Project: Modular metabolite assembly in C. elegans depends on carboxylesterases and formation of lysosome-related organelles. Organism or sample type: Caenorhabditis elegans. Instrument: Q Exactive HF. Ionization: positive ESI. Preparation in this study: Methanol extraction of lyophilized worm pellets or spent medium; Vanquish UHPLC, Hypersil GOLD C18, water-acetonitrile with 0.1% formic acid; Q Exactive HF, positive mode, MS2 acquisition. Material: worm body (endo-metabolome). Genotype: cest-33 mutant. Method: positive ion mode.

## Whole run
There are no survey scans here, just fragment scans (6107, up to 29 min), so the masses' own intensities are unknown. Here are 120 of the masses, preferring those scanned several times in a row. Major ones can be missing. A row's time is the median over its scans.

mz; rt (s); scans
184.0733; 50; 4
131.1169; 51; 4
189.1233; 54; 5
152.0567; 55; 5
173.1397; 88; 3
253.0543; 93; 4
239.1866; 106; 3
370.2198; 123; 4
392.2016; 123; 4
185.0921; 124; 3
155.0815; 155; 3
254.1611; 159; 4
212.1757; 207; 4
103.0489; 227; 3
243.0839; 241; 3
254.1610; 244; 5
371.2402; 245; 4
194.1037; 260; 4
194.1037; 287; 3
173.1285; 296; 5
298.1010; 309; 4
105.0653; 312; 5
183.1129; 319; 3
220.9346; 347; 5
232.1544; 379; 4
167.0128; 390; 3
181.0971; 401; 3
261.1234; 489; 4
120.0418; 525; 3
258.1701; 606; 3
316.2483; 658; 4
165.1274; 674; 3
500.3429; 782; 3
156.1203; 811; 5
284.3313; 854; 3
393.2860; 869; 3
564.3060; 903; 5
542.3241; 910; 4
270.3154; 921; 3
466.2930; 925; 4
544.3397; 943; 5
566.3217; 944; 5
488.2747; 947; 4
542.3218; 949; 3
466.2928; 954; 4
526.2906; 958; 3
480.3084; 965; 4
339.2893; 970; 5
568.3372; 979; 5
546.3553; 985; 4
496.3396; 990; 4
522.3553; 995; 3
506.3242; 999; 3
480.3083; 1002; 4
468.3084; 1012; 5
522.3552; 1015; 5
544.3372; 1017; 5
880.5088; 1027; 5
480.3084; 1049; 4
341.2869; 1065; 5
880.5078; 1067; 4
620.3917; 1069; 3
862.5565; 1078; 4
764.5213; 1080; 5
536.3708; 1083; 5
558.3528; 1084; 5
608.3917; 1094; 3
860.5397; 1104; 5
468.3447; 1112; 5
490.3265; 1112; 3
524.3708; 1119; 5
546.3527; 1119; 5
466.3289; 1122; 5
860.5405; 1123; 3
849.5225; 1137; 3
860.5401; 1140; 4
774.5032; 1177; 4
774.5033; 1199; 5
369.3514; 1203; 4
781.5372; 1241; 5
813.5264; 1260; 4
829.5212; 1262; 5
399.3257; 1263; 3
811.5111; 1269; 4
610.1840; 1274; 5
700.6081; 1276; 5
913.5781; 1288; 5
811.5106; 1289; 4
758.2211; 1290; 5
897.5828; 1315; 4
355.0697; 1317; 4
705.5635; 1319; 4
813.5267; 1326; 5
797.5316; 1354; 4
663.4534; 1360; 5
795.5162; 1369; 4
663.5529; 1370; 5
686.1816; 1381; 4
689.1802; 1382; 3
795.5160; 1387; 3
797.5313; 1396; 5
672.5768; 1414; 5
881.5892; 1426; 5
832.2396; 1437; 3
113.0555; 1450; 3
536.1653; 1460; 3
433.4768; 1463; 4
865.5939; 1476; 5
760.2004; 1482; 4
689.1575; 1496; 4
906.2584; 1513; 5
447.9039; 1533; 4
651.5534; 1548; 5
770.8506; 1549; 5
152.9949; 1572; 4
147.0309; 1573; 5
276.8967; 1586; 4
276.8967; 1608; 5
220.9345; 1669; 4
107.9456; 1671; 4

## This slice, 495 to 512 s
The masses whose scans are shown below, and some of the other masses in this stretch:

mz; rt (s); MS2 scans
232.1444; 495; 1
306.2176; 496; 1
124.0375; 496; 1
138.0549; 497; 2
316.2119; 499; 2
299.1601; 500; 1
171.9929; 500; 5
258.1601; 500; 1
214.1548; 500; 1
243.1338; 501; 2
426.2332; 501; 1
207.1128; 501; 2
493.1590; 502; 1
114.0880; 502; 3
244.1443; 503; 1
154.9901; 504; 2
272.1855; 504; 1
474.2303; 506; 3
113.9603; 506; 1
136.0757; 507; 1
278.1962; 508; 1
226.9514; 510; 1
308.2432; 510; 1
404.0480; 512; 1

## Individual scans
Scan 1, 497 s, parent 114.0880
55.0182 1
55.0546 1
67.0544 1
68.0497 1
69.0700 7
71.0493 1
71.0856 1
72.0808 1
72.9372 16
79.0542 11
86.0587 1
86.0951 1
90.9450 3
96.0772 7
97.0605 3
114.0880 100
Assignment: Precursor loses NH3 to 97.0605, H2O to 96.0772.

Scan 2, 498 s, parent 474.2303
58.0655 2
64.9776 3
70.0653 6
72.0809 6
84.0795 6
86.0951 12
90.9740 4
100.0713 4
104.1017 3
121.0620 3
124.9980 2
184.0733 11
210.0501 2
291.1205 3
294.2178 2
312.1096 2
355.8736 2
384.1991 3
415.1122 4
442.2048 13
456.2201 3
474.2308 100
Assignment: Fragments with one fitting formula: 72.0809 C4H10N+.

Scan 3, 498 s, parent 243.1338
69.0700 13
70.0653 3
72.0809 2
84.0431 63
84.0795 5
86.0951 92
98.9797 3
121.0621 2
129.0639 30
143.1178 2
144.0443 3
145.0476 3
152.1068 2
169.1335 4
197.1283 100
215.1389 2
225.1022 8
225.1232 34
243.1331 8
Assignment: The ion is C11H19N2O4+. This ion alone may not settle the call.
Peak formulas, by exact mass: m/z 69.0700 C5H9+; m/z 84.0431 C4H6NO+; m/z 84.0795 C5H10N+; m/z 86.0951 C5H12N+; m/z 169.1335 C9H17N2O+ (C2H2O3 lost); m/z 197.1283 C10H17N2O2+ (CH2O2 lost); m/z 225.1232 C11H17N2O3+ (H2O lost); m/z 243.1331 C11H19N2O4+ precursor

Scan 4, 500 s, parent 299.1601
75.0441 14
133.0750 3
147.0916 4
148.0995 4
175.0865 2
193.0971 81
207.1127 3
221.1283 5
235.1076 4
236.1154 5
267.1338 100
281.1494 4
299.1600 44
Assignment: Ion C14H23N2O5+, likely [M+H]+ of C14H22N2O5; structure open.

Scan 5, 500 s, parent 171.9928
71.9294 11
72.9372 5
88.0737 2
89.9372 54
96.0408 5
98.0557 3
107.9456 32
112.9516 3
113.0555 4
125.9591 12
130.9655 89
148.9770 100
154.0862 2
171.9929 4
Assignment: Likely inorganic or metal-containing ion.

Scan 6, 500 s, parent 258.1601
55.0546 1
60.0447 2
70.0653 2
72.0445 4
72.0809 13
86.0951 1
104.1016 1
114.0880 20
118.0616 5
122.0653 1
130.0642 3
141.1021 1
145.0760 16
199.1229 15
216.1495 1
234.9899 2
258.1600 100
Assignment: The ion is C15H20N3O+.
Peak formulas, by exact mass: m/z 60.0447 C2H6NO+; m/z 70.0653 C4H8N+; m/z 72.0445 C3H6NO+; m/z 72.0809 C4H10N+; m/z 130.0642 C9H8N+; m/z 145.0760 C9H9N2+; m/z 199.1229 C13H15N2+ (C2H5NO lost); m/z 258.1600 C15H20N3O+ precursor

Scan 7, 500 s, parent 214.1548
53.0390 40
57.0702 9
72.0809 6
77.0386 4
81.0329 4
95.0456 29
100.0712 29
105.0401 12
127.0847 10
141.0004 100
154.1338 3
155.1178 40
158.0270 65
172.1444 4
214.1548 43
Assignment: The ion is C10H20N3O2+. Some main peaks are unassigned, so the spectrum may be mixed.

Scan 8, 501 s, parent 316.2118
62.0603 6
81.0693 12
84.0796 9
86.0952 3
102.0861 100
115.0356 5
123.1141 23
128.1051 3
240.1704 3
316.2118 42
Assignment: The ion is C16H30NO5+. A better scan would help confirm this. Some main peaks are unassigned, so the spectrum may be mixed.

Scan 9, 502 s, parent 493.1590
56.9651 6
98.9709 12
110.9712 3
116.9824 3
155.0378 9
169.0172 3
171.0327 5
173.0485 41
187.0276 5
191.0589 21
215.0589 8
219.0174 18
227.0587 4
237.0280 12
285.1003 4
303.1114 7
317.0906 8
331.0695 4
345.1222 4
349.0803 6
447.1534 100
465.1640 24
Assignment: Candidate ion formulas, none certain: C17H35O12P2+, score 0.11.

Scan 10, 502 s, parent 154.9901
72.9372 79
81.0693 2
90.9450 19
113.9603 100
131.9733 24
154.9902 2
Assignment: Likely inorganic or metal-containing ion.

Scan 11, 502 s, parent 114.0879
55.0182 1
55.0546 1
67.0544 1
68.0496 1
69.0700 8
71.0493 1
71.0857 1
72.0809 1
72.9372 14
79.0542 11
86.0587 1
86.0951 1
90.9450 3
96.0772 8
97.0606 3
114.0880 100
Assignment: Precursor loses NH3 to 97.0606, H2O to 96.0772.

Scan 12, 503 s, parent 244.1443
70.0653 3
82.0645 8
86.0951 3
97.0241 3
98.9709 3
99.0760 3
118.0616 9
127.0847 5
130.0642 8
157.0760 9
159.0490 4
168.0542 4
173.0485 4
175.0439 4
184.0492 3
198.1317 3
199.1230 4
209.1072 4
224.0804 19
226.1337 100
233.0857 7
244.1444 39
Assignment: Precursor loses H2O to 226.1337. Fragments with one fitting formula: 130.0642 C9H8N+, 82.0645 C5H8N+. Candidate ion formulas, none certain: C14H18N3O+, score 0.42.

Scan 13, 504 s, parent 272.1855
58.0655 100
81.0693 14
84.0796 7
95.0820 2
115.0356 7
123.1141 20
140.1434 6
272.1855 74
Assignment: Ion C14H26NO4+, likely [M+H]+ of C14H25NO4; structure open. Class: Fatty Acyls.
Possible structures for C14H25NO4 [M+H]+ (probability): COC(=O)CCC(=O)OC1CC(C)(C)NC(C)(C)C1: 0.25; CC1(C)CC(OC(=O)CCCC(=O)O)CC(C)(C)N1: 0.23; CC(CC(=O)OC1CC(C)(C)NC(C)(C)C1)C(=O)O: 0.04; not listed: 0.48
Peak formulas, by exact mass: m/z 58.0655 C3H8N+; m/z 81.0693 C6H9+; m/z 84.0796 C5H10N+; m/z 140.1434 C9H18N+; m/z 272.1855 C14H26NO4+ precursor

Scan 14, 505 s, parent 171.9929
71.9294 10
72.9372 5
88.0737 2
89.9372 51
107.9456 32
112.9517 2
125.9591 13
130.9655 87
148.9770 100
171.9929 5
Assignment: Likely inorganic or metal-containing ion.

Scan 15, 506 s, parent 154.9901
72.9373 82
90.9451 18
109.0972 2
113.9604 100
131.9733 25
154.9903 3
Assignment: Likely inorganic or metal-containing ion.

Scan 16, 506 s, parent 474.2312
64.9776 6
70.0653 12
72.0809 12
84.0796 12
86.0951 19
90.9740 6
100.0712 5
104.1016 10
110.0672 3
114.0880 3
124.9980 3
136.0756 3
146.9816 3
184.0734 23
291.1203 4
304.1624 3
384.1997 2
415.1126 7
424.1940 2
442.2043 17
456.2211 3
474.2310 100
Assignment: Unknown.

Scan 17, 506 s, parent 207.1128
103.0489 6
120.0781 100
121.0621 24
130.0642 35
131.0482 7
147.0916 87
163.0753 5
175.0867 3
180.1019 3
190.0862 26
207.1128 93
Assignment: Ion C11H15N2O2+, likely [M+H]+ of C11H14N2O2; structure open. Class: Carboxylic acids and derivatives.
Possible structures for C11H14N2O2 [M+H]+ (probability): COC(=O)C(Cc1ccccc1)N=CN (in silico): 0.14; not listed: 0.86
Peak formulas, by exact mass: m/z 103.0489 C3H7N2O2+; m/z 130.0642 C9H8N+ (C2H7NO2 lost); m/z 131.0482 C9H7O+ (C2H8N2O lost); m/z 147.0916 C9H11N2+ (C2H4O2 lost); m/z 163.0753 C10H11O2+ (CH4N2 lost); m/z 190.0862 C11H12NO2+ (NH3 lost); m/z 207.1128 C11H15N2O2+ precursor

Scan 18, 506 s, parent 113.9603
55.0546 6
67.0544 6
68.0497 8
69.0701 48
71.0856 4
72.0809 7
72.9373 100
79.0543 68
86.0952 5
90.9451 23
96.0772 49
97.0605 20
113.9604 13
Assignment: Not annotated.

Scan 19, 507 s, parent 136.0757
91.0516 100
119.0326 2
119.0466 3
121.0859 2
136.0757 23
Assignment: The ion is C8H10NO+. A better scan would help confirm this.

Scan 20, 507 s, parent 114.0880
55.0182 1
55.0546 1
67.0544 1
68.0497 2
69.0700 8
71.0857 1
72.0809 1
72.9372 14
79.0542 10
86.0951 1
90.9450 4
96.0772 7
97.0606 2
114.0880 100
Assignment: Precursor loses NH3 to 97.0606, H2O to 96.0772.

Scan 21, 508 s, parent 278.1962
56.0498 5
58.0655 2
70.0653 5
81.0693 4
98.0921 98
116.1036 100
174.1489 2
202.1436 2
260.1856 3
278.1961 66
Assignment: Best ion formula, uncertain: C13H28NO5+. This ion alone may not settle the call.

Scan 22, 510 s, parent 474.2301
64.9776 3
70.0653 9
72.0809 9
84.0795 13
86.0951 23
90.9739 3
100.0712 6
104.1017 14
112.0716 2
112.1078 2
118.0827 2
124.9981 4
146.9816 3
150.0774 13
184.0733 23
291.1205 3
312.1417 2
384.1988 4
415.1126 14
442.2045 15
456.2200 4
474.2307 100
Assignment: Fragments with one fitting formula: 72.0809 C4H10N+.

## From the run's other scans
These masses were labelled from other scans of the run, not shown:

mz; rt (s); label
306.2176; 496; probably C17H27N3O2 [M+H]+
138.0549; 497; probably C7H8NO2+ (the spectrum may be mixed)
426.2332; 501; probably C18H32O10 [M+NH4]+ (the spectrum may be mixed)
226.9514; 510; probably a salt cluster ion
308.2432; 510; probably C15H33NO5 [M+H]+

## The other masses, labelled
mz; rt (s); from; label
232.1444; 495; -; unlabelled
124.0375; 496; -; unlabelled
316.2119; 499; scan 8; probably C16H30NO5+ (the spectrum may be mixed)
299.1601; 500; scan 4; probably C14H22N2O5 [M+H]+
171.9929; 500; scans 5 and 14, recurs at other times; probably an inorganic or metal-containing ion (perhaps background, or a peak's tail)
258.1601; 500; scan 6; C15H20N3O+
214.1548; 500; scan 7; probably C10H20N3O2+ (the spectrum may be mixed)
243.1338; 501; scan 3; probably C11H19N2O4+
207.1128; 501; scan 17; probably C11H14N2O2 [M+H]+
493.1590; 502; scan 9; unlabelled
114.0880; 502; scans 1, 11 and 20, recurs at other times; unlabelled (perhaps background, or a peak's tail)
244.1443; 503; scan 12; unlabelled
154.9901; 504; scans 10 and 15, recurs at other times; probably an inorganic or metal-containing ion (perhaps background, or a peak's tail)
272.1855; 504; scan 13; probably C14H25NO4 [M+H]+
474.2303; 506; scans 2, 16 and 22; unlabelled
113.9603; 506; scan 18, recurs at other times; unlabelled (perhaps background, or a peak's tail)
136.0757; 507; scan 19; probably C8H10NO+
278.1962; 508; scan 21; tentatively C13H28NO5+
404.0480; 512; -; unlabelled